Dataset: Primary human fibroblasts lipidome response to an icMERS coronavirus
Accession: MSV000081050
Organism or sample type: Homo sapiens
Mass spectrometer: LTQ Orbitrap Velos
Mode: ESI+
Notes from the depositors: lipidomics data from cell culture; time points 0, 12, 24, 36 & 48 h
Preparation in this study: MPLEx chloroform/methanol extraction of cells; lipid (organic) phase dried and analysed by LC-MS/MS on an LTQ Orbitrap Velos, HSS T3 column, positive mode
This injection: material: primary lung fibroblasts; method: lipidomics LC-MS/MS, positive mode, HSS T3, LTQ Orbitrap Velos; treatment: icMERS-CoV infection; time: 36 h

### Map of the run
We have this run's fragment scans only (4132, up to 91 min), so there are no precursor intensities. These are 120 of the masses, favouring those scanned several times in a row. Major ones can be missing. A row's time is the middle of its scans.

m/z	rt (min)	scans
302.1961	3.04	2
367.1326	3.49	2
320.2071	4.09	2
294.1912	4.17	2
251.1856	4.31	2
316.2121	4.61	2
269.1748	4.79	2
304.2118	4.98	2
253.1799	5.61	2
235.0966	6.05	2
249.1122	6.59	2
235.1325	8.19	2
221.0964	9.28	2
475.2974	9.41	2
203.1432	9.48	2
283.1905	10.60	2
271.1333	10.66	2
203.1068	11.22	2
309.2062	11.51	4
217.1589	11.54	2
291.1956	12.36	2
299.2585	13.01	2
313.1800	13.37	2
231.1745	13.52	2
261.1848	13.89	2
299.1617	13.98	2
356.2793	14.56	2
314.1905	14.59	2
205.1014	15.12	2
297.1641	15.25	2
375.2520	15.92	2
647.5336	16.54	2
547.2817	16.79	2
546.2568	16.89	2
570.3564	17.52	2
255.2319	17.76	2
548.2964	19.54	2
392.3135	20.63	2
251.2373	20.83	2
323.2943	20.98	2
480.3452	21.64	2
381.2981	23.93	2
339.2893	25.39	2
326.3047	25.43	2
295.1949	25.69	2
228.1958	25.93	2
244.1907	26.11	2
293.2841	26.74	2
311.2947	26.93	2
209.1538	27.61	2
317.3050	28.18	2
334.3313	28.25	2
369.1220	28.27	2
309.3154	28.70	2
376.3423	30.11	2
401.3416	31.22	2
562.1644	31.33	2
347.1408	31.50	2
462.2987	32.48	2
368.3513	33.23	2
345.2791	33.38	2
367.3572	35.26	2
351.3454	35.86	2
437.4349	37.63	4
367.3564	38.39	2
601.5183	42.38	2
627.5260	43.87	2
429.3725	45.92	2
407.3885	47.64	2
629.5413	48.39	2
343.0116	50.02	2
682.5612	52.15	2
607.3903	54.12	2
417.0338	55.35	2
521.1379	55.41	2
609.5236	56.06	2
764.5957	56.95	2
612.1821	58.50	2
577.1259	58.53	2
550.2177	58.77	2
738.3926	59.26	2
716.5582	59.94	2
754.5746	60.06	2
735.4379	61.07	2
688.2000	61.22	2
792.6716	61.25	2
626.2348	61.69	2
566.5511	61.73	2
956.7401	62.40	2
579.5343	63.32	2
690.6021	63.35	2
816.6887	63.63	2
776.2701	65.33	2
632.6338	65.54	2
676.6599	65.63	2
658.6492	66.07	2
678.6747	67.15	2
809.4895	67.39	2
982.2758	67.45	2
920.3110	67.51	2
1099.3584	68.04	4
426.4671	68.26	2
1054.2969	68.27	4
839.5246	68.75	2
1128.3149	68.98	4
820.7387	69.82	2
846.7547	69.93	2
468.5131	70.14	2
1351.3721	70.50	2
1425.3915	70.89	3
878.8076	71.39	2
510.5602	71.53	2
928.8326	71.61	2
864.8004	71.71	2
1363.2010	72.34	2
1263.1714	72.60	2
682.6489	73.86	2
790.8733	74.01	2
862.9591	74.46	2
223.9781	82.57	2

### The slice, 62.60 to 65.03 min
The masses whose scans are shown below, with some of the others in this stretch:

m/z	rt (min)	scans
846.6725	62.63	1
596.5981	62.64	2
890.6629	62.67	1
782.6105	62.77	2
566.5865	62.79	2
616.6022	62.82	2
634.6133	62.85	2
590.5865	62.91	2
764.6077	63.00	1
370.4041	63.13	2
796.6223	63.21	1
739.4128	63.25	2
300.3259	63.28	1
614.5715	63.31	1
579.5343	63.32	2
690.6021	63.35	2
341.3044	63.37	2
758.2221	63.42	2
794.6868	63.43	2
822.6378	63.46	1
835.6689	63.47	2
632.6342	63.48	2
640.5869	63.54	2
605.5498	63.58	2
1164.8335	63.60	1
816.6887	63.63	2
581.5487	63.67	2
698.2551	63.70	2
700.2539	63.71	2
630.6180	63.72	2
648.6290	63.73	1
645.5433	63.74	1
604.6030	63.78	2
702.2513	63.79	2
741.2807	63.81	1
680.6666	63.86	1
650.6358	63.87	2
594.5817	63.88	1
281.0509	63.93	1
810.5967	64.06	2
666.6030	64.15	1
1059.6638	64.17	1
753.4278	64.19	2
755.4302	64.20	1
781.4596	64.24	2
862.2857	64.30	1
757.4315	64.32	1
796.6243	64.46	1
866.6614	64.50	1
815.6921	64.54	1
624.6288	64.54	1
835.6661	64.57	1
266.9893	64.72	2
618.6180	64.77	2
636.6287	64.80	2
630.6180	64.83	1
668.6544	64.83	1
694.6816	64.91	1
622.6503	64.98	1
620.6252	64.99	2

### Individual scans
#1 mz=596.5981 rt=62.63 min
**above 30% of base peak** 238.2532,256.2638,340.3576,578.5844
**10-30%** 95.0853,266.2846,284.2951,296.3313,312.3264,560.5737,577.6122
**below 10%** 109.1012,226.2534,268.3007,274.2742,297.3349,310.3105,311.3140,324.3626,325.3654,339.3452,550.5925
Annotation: Probably Cer 38:0;O2, C38H77NO3, as [M+H]+. Confidence 0.79.
Peaks:
  578.5844 C38H76NO2+ (loss of H2O)
  550.5925 C37H76NO+ (loss of CH2O2)
  340.3576 C22H46NO+
  324.3626 C22H46N+
  312.3264 C20H42NO+
  310.3105 C20H40NO+
  296.3313 C20H42N+
  284.2951 C18H38NO+
  274.2742 C16H36NO2+
  268.3007 C18H38N+
  266.2846 C18H36N+
  256.2638 C16H34NO+
  238.2532 C16H32N+
  226.2534 C15H32N+
  109.1012 C8H13+
  95.0853 C7H11+

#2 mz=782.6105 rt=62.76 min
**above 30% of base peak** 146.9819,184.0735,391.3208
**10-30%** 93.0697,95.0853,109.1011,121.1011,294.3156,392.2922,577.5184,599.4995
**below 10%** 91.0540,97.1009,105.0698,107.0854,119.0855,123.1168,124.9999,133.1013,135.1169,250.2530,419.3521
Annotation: Composition C45H85NO7P+; not identified further. Confidence 0.97.
Peaks:
  577.5184 C37H69O4+
  419.3521 C27H47O3+
  392.2922 C20H43NO4P+
  391.3208 C25H43O3+
  294.3156 C20H40N+
  250.2530 C17H32N+
  184.0735 C5H15NO4P+
  135.1169 C10H15+
  133.1013 C10H13+
  124.9999 C2H6O4P+
  123.1168 C9H15+
  121.1011 C9H13+
  119.0855 C9H11+
  109.1011 C8H13+
  107.0854 C8H11+
  97.1009 C7H13+
  95.0853 C7H11+
  93.0697 C7H9+
  91.0540 C7H7+

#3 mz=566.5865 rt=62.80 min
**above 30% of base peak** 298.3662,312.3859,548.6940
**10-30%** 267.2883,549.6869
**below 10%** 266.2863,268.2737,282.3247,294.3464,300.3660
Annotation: Composition C37H76NO2+; not identified further. This scan alone may not settle the call. Much of the strong signal is not assigned to this ion.

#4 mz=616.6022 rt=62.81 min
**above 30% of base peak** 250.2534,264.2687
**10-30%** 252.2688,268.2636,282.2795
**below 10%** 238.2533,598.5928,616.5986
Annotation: Level 3: Cer 41:2;O2 | C41H79NO3 | [M+H-H2O]+.
Peaks:
  616.5986 C41H78NO2+ precursor
  282.2795 C18H36NO+
  268.2636 C17H34NO+
  264.2687 C18H34N+
  252.2688 C17H34N+
  250.2534 C17H32N+
  238.2533 C16H32N+

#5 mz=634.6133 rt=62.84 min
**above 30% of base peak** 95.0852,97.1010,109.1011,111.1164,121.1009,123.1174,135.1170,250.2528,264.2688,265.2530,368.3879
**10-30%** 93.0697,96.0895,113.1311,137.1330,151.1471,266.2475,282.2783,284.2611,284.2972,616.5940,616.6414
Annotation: Elutes with scan 4, and the two masses fit one molecule, C41H79NO3, as [M+H-H2O]+ there and [M+H]+ here. Level 3: Cer 41:2;O2 | C41H79NO3 | [M+H]+.
Peaks:
  368.3879 C24H50NO+
  282.2783 C18H36NO+
  266.2475 C17H32NO+
  265.2530 C18H33O+
  264.2688 C18H34N+
  250.2528 C17H32N+
  151.1471 C11H19+
  137.1330 C10H17+
  135.1170 C10H15+
  123.1174 C9H15+
  121.1009 C9H13+
  111.1164 C8H15+
  109.1011 C8H13+
  97.1010 C7H13+
  95.0852 C7H11+
  93.0697 C7H9+

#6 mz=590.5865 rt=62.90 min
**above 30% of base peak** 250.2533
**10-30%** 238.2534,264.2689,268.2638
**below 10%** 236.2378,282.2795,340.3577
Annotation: Composition C39H76NO2+; not identified further. Confidence 1.00.
Peaks:
  268.2638 C17H34NO+
  264.2689 C18H34N+
  250.2533 C17H32N+
  238.2534 C16H32N+
  236.2378 C16H30N+

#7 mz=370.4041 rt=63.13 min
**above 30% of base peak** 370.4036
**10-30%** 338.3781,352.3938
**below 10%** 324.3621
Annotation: Composition C24H52NO+; not identified further. Confidence 0.98.
Peaks:
  370.4036 C24H52NO+ precursor
  352.3938 C24H50N+ (loss of H2O)
  338.3781 C23H48N+ (loss of CH4O)

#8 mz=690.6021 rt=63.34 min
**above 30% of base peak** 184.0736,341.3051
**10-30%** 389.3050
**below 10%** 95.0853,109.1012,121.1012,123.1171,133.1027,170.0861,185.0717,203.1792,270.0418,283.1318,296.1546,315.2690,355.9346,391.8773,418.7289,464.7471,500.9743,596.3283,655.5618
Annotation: DG 18:0_22:4, C43H76O5, [M+NH4]+; diacylglycerol by its class-specific fragments.
Peaks:
  389.3050 C25H41O3+
  341.3051 C21H41O3+
  315.2690 C22H35O+
  203.1792 C15H23+
  123.1171 C9H15+
  121.1012 C9H13+
  109.1012 C8H13+
  95.0853 C7H11+

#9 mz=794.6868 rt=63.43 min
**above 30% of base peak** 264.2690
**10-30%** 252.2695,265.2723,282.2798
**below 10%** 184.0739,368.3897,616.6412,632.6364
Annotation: Ion C48H92NO7+, likely [M+H-H2O]+ of C48H93NO8; structure open. Confidence 0.99.
Peaks:
  616.6412 C42H82NO+
  282.2798 C18H36NO+
  264.2690 C18H34N+
  252.2695 C17H34N+

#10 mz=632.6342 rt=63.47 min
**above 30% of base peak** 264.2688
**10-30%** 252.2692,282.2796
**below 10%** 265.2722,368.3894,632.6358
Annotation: ceramide; Cer 18:1;O2/24:0; C42H83NO3; [M+H-H2O]+.
Peaks:
  632.6358 C42H82NO2+ precursor
  282.2796 C18H36NO+
  264.2688 C18H34N+
  252.2692 C17H34N+

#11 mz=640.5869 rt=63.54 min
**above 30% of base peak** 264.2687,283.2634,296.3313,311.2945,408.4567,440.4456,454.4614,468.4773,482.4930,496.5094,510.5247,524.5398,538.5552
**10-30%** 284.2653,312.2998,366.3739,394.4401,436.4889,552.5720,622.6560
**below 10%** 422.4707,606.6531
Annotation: Composition C39H78NO5+; not identified further. Confidence 0.97.
Peaks:
  552.5720 C36H74NO2+ (loss of C3H4O3)
  538.5552 C35H72NO2+
  524.5398 C34H70NO2+
  510.5247 C33H68NO2+
  496.5094 C32H66NO2+
  482.4930 C31H64NO2+
  468.4773 C30H62NO2+
  454.4614 C29H60NO2+
  440.4456 C28H58NO2+
  436.4889 C30H62N+
  422.4707 C29H60N+
  408.4567 C28H58N+
  394.4401 C27H56N+
  366.3739 C24H48NO+
  311.2945 C20H39O2+
  296.3313 C20H42N+
  283.2634 C18H35O2+
  264.2687 C18H34N+

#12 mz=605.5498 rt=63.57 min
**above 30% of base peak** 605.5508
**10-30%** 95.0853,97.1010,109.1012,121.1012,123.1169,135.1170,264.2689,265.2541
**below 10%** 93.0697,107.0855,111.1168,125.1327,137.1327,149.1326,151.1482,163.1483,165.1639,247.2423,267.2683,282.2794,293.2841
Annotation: Ion C39H73O4+, likely [M+H-H2O]+ of C39H74O5; structure open. Confidence 0.94.
Peaks:
  605.5508 C39H73O4+ precursor
  293.2841 C20H37O+
  267.2683 C18H35O+
  247.2423 C18H31+
  165.1639 C12H21+
  163.1483 C12H19+
  151.1482 C11H19+
  149.1326 C11H17+
  137.1327 C10H17+
  135.1170 C10H15+
  125.1327 C9H17+
  123.1169 C9H15+
  121.1012 C9H13+
  111.1168 C8H15+
  109.1012 C8H13+
  107.0855 C8H11+
  97.1010 C7H13+
  95.0853 C7H11+
  93.0697 C7H9+

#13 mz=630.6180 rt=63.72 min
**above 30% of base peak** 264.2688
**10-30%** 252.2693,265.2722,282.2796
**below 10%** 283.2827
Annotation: [M+H-H2O]+ of Cer 18:1;O2/24:1, C42H81NO3 (rule-based lipid annotation). Double-bond positions are not determined.
Peaks:
  282.2796 C18H36NO+
  264.2688 C18H34N+
  252.2693 C17H34N+

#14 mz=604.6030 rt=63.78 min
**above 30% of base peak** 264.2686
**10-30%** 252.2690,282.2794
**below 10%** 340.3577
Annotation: Fragments are those of a ceramide. Mass fits Cer 18:1;O2/22:0, C40H79NO3, as [M+H-H2O]+.
Peaks:
  282.2794 C18H36NO+
  264.2686 C18H34N+
  252.2690 C17H34N+

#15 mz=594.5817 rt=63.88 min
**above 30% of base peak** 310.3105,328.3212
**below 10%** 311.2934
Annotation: Ion C38H76NO3+, likely [M+H]+ of C38H75NO3; structure open. Confidence 0.99.
Peaks:
  328.3212 C20H42NO2+
  311.2934 C20H39O2+
  310.3105 C20H40NO+
Possible structures for C38H75NO3 [M+H]+ (probability):
  2-(octadecanoylamino)ethyl octadecanoate, CCCCCCCCCCCCCCCCCC(=O)NCCOC(=O)CCCCCCCCCCCCCCCCC: 0.18
  N-(2-hydroxyethyl)-N-octadecanoyloctadecanamide, CCCCCCCCCCCCCCCCCC(=O)N(CCO)C(=O)CCCCCCCCCCCCCCCCC: 0.03
  other: 0.79

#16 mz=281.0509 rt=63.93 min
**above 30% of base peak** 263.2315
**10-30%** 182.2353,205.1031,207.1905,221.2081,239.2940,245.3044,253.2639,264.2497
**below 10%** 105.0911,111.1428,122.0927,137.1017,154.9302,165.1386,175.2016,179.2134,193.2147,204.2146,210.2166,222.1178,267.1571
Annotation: No confident match or formula.

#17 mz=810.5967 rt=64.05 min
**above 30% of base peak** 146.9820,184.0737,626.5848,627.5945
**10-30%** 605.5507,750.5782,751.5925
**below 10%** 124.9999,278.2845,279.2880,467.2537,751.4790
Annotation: Ion C46H85NO8P+, likely [M+H]+ of C46H84NO8P; structure open. Confidence 0.96.
Peaks:
  750.5782 C44H81NO6P+ (loss of C2H4O2)
  605.5507 C39H73O4+
  184.0737 C5H15NO4P+

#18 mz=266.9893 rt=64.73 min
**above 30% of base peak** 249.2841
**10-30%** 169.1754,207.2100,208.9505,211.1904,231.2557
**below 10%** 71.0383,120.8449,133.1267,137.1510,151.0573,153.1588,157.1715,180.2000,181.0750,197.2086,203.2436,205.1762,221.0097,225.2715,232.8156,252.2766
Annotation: Reads as inorganic or metal-containing ion. This scan alone may not settle the call. Confidence 0.78.

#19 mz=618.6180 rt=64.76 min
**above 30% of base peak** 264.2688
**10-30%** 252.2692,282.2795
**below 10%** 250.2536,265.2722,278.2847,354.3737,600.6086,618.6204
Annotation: Lipid: Cer 18:1;O2/23:0 (C41H81NO3, [M+H-H2O]+).
Peaks:
  618.6204 C41H80NO2+ precursor
  282.2795 C18H36NO+
  278.2847 C19H36N+
  264.2688 C18H34N+
  252.2692 C17H34N+
  250.2536 C17H32N+

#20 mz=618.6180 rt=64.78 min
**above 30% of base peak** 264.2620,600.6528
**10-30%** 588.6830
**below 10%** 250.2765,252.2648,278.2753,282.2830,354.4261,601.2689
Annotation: Composition C41H80NO2+; not identified further. This scan alone may not settle the call. Much of the strong signal is not assigned to this ion.

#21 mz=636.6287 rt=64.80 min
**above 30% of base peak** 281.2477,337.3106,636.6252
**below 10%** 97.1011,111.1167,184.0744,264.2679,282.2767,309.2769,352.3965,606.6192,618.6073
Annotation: Elutes with scan 19, and the two masses fit one molecule, C41H81NO3, as [M+H-H2O]+ there and [M+H]+ here. The ion is then C41H82NO3+.
Peaks:
  636.6252 C41H82NO3+ precursor
  337.3106 C22H41O2+
  281.2477 C18H33O2+
  264.2679 C18H34N+

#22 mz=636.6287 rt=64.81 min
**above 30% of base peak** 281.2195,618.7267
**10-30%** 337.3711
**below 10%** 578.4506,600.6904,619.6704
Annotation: Appears at about the same time as scan 19, and the two masses fit one molecule, C41H81NO3, as [M+H-H2O]+ there and [M+H]+ here. So this ion is probably C41H82NO3+.

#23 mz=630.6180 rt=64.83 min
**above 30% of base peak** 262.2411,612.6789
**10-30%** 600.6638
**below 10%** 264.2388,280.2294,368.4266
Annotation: Reads as inorganic or metal-containing ion. Confidence 0.80.

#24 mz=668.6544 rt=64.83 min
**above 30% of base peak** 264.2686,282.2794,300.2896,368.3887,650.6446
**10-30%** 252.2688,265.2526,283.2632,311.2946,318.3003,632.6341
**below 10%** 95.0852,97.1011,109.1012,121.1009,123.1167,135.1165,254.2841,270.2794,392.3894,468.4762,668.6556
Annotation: Probably Cer 42:0;O3, C42H85NO4, as [M+H]+. Confidence 0.74.
Peaks:
  668.6556 C42H86NO4+ precursor
  650.6446 C42H84NO3+ (loss of H2O)
  632.6341 C42H82NO2+ (loss of 2 H2O)
  368.3887 C24H50NO+
  318.3003 C18H40NO3+
  311.2946 C20H39O2+
  300.2896 C18H38NO2+
  283.2632 C18H35O2+
  282.2794 C18H36NO+
  270.2794 C17H36NO+
  265.2526 C18H33O+
  264.2686 C18H34N+
  252.2688 C17H34N+
  109.1012 C8H13+
  95.0852 C7H11+

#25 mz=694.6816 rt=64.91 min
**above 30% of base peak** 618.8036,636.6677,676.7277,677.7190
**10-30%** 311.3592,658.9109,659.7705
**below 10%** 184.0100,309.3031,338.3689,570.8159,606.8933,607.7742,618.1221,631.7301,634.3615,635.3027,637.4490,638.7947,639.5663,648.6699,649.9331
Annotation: Reads as inorganic or metal-containing ion. Confidence 0.65.

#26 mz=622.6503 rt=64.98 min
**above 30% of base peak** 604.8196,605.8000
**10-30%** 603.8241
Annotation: Composition C41H84NO2+; not identified further. This scan alone may not settle the call.

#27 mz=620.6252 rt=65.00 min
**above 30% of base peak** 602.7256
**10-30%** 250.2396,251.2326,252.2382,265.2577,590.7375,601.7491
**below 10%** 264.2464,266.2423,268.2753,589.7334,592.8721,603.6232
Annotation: Tentative composition C41H80NO2+. What was isolated is the M+2 isotope of that ion.

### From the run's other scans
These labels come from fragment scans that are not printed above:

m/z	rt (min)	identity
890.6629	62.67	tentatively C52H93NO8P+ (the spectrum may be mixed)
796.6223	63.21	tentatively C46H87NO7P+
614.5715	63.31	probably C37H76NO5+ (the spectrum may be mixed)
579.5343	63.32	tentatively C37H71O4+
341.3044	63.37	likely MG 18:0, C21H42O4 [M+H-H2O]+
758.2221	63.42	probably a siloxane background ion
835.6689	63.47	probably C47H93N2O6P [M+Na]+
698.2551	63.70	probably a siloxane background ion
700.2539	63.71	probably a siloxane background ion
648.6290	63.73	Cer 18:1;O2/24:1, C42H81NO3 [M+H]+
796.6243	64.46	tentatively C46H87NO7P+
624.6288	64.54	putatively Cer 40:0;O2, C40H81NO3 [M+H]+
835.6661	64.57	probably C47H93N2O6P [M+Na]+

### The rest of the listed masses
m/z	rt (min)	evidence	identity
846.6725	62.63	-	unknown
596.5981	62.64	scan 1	likely Cer 38:0;O2, C38H77NO3 [M+H]+
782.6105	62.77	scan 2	C45H85NO7P+
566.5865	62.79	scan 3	probably C37H76NO2+ (the spectrum may be mixed)
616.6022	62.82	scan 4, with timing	probably [M+H-H2O]+ of the molecule that gives 634.6133 (Cer 41:2;O2)
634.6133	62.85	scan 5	Cer 41:2;O2, C41H79NO3 [M+H]+
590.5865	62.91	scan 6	C39H76NO2+
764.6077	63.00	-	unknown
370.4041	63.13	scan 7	C24H52NO+
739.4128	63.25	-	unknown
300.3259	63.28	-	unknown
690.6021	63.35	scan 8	DG 18:0_22:4, C43H76O5 [M+NH4]+
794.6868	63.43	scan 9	probably C48H93NO8 [M+H-H2O]+
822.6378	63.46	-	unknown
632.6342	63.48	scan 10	Cer 18:1;O2/24:0, C42H83NO3 [M+H-H2O]+
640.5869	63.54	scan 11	C39H78NO5+
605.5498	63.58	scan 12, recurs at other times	probably C39H74O5 [M+H-H2O]+ (perhaps background, or a peak's tail)
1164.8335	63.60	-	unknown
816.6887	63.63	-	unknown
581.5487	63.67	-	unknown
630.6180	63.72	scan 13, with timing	probably [M+H-H2O]+ of the molecule that gives 648.6290 (Cer 18:1;O2/24:1)
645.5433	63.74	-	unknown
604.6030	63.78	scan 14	Cer 18:1;O2/22:0, C40H79NO3 [M+H-H2O]+
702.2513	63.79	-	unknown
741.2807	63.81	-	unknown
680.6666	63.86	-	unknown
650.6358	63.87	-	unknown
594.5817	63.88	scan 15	probably C38H75NO3 [M+H]+
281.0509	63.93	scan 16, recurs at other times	unknown (perhaps background, or a peak's tail)
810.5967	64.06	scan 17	probably C46H84NO8P [M+H]+
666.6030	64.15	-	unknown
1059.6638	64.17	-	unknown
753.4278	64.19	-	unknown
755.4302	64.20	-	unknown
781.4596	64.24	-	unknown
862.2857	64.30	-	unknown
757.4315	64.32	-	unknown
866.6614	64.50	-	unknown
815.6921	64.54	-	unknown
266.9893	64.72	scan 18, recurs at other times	probably an inorganic or metal-containing ion (perhaps background, or a peak's tail)
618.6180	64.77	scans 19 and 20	Cer 18:1;O2/23:0, C41H81NO3 [M+H-H2O]+
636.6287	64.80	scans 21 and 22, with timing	probably [M+H]+ of the molecule that gives 618.6180 (Cer 18:1;O2/23:0)
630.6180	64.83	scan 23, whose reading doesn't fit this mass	unknown
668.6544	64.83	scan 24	likely Cer 42:0;O3, C42H85NO4 [M+H]+
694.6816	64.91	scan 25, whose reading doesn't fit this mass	unknown
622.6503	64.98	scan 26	probably C41H84NO2+
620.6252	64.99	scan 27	perhaps an isotope peak of C41H80NO2+

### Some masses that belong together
- At 62.85 min, 2 masses probably come from one molecule, Cer 41:2;O2 (C41H79NO3): 634.6133 [M+H]+ and 616.6022 [M+H-H2O]+.
- At 63.73 min, 2 masses probably come from one molecule, Cer 18:1;O2/24:1 (C42H81NO3): 648.6290 [M+H]+ and 630.6180 [M+H-H2O]+.
- At 64.77 min, 2 masses probably come from one molecule, Cer 18:1;O2/23:0 (C41H81NO3): 618.6180 [M+H-H2O]+ and 636.6287 [M+H]+.